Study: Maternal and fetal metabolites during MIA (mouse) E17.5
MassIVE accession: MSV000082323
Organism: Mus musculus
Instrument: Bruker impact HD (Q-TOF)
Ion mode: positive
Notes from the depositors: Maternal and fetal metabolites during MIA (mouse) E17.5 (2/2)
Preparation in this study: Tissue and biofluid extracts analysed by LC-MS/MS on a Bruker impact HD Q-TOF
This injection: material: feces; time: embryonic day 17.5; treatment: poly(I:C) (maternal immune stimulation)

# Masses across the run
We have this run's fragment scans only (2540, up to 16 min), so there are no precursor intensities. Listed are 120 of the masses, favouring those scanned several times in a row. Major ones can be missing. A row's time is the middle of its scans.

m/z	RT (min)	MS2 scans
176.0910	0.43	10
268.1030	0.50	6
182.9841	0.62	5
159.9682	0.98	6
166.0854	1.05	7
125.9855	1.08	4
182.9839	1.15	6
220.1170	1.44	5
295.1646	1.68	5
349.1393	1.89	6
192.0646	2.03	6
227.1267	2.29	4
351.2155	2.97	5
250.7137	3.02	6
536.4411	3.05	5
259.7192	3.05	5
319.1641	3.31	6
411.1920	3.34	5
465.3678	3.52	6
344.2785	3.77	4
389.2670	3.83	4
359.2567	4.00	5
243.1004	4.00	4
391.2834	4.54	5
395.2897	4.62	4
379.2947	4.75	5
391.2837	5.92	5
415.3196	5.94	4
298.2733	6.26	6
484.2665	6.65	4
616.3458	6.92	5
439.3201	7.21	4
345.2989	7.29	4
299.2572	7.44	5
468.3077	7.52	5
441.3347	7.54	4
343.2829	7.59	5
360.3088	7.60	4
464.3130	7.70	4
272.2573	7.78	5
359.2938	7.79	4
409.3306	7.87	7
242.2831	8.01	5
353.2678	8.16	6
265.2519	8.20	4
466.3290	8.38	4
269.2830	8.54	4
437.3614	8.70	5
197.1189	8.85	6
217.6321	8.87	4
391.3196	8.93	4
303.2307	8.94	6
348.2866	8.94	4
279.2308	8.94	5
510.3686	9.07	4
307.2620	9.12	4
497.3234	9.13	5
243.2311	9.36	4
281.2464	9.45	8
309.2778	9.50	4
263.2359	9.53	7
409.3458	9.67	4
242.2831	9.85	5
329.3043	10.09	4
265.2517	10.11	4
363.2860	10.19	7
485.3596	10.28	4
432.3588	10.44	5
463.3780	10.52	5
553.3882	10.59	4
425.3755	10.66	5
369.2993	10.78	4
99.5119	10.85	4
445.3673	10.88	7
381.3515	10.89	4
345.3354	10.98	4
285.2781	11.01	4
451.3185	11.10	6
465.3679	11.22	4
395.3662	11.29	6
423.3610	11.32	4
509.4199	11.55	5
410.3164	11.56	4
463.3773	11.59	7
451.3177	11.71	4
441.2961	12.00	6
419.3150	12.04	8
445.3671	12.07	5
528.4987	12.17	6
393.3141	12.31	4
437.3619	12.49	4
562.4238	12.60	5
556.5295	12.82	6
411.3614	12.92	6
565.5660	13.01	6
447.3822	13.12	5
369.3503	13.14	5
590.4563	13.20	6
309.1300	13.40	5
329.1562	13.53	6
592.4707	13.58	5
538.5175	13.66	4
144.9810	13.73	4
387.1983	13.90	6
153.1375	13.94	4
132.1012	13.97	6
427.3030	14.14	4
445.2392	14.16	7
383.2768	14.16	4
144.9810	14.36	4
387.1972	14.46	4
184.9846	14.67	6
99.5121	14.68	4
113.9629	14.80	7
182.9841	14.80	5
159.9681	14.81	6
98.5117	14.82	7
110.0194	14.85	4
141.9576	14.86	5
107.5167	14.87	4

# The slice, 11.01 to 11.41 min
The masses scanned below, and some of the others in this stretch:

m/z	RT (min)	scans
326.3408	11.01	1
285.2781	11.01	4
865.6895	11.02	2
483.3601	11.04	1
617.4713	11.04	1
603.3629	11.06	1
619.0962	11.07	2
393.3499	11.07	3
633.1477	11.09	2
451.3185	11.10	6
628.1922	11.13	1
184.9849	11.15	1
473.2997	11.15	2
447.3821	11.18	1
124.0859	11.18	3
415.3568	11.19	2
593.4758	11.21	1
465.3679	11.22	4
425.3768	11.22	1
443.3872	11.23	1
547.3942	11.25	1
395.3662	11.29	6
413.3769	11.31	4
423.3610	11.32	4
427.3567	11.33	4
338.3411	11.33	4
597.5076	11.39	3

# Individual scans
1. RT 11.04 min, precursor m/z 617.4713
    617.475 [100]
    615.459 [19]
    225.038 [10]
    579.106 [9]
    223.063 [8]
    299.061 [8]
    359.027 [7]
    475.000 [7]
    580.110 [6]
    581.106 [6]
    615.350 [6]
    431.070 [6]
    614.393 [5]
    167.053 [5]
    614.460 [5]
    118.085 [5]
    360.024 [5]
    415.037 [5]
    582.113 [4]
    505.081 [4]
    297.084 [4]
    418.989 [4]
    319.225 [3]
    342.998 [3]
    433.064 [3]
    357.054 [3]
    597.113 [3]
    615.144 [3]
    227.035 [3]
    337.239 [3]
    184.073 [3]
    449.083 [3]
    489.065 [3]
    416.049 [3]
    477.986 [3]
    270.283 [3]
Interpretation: Fragments with one fitting formula: 118.085 C5H12NO2+. Formula: undetermined. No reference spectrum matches.

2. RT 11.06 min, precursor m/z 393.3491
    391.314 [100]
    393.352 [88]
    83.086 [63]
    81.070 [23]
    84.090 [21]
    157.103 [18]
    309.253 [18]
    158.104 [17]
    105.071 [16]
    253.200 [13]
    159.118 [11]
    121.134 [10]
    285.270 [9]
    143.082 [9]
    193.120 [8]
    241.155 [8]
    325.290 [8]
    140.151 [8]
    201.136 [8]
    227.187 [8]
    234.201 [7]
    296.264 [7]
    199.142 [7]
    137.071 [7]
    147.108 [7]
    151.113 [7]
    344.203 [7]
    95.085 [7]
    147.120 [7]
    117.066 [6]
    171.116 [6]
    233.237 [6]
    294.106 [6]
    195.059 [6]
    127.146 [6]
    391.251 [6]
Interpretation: Fragments with one fitting formula: 171.116 C13H15+, 95.085 C7H11+, 83.086 C6H11+, 81.070 C6H9+. Formula: undetermined. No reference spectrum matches.

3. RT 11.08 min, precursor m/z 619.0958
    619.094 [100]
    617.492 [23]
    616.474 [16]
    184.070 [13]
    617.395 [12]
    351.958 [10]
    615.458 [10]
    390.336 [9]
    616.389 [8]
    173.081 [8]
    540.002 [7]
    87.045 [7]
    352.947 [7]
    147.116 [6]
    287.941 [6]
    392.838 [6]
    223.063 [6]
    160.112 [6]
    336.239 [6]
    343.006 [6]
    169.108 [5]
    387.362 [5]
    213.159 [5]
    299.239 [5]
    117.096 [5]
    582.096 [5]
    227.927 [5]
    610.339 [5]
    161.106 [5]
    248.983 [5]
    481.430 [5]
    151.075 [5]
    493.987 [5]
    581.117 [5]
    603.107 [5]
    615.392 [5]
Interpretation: Fragments with one fitting formula: 161.106 C10H13N2+, 160.112 C11H14N+, 151.075 C9H11O2+, 147.116 C11H15+. Formula: undetermined. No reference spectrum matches.

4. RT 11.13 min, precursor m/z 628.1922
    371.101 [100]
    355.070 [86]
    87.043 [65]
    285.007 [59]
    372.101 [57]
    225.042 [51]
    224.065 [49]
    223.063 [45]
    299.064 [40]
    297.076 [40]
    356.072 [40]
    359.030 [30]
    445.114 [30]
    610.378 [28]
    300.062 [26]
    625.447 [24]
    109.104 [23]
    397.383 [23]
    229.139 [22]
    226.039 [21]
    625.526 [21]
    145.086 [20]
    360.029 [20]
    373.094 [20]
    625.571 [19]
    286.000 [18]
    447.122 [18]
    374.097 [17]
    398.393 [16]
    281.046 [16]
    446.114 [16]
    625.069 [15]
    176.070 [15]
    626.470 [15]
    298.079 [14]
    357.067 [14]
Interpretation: Likely siloxane background ion. A better scan would help confirm this. (p = 0.93)

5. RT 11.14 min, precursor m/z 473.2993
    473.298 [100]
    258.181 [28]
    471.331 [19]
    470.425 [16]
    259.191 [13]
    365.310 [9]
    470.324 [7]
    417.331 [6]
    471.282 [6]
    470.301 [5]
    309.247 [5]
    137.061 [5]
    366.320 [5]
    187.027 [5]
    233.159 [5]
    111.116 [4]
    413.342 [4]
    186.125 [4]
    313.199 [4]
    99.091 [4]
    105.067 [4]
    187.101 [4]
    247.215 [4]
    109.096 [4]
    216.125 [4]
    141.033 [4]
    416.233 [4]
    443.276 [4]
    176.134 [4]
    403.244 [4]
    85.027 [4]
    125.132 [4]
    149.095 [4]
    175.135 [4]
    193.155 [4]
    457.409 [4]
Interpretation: Fragments with one fitting formula: 125.132 C9H17+, 111.116 C8H15+, 99.091 C5H11N2+, 85.027 C4H5O2+. Formula: undetermined. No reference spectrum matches.

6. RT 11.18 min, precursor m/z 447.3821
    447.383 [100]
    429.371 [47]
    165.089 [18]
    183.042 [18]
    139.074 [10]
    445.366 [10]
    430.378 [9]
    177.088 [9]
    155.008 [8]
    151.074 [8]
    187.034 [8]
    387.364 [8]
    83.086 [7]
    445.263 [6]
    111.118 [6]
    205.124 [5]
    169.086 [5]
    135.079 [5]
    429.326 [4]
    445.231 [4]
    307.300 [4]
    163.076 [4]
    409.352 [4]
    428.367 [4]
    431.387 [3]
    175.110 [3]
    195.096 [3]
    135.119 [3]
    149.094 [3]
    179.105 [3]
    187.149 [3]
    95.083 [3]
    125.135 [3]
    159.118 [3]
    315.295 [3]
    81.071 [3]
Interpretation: Likely formula C29H50O3 ([M+H]+, ion C29H51O3+).

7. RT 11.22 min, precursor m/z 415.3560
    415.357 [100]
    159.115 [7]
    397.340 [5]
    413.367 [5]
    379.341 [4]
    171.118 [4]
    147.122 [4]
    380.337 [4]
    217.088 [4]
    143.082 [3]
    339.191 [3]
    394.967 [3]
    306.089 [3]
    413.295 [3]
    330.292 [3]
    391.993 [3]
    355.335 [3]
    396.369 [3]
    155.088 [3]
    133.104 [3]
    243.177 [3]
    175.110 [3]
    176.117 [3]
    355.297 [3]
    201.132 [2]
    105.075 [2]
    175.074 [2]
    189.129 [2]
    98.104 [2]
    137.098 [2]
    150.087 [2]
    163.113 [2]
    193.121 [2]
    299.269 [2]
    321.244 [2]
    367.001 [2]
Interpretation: Ion formula probably C28H47O2+.

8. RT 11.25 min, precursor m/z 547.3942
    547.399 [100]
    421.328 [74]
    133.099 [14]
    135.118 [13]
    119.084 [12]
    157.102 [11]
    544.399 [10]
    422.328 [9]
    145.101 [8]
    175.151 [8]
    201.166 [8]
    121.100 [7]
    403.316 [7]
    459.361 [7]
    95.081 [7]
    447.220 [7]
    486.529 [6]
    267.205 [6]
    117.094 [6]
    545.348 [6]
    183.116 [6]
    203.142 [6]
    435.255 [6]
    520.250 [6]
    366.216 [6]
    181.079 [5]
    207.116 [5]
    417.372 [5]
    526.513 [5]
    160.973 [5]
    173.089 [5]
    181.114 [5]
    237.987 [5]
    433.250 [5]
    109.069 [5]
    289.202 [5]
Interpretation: Fragments with one fitting formula: 145.101 C11H13+, 121.100 C9H13+. Formula: undetermined. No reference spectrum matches.

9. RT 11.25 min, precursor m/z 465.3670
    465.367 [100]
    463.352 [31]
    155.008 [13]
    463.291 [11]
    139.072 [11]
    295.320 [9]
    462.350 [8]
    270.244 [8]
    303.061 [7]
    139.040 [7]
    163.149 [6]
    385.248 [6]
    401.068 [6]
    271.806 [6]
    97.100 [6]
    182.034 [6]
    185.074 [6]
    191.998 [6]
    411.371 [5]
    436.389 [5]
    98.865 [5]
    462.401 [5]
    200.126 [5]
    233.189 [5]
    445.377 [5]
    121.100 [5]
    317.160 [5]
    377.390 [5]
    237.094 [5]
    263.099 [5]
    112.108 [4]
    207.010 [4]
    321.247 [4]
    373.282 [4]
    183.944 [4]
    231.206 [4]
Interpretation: Ion formula probably C30H50NaO2+. This ion alone may not settle the call.

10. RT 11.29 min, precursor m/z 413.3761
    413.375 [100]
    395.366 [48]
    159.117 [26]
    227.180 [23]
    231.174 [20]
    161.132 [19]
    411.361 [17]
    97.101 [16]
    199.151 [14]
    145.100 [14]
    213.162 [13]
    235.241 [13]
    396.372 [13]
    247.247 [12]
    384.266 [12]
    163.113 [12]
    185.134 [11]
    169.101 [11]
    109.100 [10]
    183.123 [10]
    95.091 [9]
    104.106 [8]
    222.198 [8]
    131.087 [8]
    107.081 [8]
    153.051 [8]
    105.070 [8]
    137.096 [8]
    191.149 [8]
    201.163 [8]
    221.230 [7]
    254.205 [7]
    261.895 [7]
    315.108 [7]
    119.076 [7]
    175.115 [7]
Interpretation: The ion is C29H49O+.

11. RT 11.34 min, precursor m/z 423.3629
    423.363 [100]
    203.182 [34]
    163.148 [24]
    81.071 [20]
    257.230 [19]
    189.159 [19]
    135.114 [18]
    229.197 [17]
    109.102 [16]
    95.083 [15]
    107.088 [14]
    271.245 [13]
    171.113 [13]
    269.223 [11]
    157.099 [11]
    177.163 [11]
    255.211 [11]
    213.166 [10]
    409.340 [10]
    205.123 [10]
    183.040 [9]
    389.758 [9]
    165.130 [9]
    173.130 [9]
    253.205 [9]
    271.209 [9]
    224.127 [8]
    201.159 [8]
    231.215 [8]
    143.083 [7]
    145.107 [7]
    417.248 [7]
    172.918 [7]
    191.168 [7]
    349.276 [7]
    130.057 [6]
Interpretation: The ion is C30H47O+. A better scan would help confirm this.

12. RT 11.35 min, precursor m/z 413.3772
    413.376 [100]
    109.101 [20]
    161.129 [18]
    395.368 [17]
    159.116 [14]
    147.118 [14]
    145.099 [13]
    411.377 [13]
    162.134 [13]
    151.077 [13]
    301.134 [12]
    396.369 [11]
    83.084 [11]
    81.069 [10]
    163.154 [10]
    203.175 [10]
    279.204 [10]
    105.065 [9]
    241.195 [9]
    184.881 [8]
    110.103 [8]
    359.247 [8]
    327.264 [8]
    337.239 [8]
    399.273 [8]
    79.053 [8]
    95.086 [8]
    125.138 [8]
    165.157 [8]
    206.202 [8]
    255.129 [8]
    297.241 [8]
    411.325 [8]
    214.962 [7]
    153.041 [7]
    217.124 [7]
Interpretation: The ion is C29H49O+.

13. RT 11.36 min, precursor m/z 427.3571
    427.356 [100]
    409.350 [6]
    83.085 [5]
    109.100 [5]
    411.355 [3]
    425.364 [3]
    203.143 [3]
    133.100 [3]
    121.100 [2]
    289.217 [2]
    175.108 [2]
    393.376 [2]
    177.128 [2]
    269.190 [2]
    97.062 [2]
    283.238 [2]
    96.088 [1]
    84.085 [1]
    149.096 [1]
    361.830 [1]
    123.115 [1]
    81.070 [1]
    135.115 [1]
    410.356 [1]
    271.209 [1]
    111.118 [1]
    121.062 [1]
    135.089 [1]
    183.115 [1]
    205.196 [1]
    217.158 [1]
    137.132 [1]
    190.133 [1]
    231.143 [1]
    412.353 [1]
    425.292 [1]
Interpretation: Ion formula probably C29H47O2+.

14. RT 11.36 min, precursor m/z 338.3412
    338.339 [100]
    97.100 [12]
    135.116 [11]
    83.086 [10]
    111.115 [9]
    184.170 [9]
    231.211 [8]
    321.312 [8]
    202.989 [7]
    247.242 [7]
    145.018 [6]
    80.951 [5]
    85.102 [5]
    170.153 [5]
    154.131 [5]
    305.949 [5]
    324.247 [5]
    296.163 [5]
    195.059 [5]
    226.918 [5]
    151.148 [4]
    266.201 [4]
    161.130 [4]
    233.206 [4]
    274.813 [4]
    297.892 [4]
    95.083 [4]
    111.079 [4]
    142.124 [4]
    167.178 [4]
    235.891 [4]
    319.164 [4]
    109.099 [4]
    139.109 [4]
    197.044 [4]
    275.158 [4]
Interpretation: Ion formula probably C22H44NO+.

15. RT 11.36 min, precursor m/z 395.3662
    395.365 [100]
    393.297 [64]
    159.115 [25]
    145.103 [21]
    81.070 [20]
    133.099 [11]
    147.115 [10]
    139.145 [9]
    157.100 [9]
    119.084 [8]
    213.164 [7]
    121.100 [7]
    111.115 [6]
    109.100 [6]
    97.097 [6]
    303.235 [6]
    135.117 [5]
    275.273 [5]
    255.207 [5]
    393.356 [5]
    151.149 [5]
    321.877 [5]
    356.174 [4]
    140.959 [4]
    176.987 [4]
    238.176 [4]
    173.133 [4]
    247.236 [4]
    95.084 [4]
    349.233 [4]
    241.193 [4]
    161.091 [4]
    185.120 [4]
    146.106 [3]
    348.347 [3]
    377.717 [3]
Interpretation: Ion formula probably C29H47+.

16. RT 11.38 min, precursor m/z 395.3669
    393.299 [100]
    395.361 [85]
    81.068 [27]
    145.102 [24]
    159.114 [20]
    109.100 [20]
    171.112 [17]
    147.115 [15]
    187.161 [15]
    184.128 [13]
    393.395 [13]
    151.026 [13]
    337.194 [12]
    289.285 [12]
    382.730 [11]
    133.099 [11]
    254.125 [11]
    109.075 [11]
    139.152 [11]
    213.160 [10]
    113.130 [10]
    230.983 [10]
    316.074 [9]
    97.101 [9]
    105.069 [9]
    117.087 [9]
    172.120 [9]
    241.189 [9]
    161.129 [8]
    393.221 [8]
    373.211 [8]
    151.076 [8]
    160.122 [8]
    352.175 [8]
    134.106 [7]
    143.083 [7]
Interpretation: Fragments with one fitting formula: 109.075 C6H9N2+, 105.069 C8H9+, 97.101 C7H13+. Formula: undetermined. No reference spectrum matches.

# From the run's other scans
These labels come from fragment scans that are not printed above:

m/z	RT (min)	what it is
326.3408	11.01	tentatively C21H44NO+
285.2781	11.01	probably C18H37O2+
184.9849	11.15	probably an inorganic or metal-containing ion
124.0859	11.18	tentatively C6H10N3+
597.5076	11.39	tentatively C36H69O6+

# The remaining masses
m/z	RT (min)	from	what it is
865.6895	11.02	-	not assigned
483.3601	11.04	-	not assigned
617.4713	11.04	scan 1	not assigned
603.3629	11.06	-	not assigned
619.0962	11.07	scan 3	not assigned
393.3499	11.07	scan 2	not assigned
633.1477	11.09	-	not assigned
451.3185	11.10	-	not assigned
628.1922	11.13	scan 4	probably a siloxane background ion
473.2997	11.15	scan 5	not assigned
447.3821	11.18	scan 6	probably C29H50O3 [M+H]+
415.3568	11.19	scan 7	tentatively C28H47O2+
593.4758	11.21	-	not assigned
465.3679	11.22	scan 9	tentatively C30H50NaO2+
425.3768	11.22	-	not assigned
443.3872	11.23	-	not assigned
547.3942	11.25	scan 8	not assigned
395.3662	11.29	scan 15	tentatively C29H47+
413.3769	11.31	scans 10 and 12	probably C29H49O+
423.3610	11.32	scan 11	probably C30H47O+
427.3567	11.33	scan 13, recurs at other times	tentatively C29H47O2+ (perhaps background, or a peak's tail)
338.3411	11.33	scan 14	tentatively C22H44NO+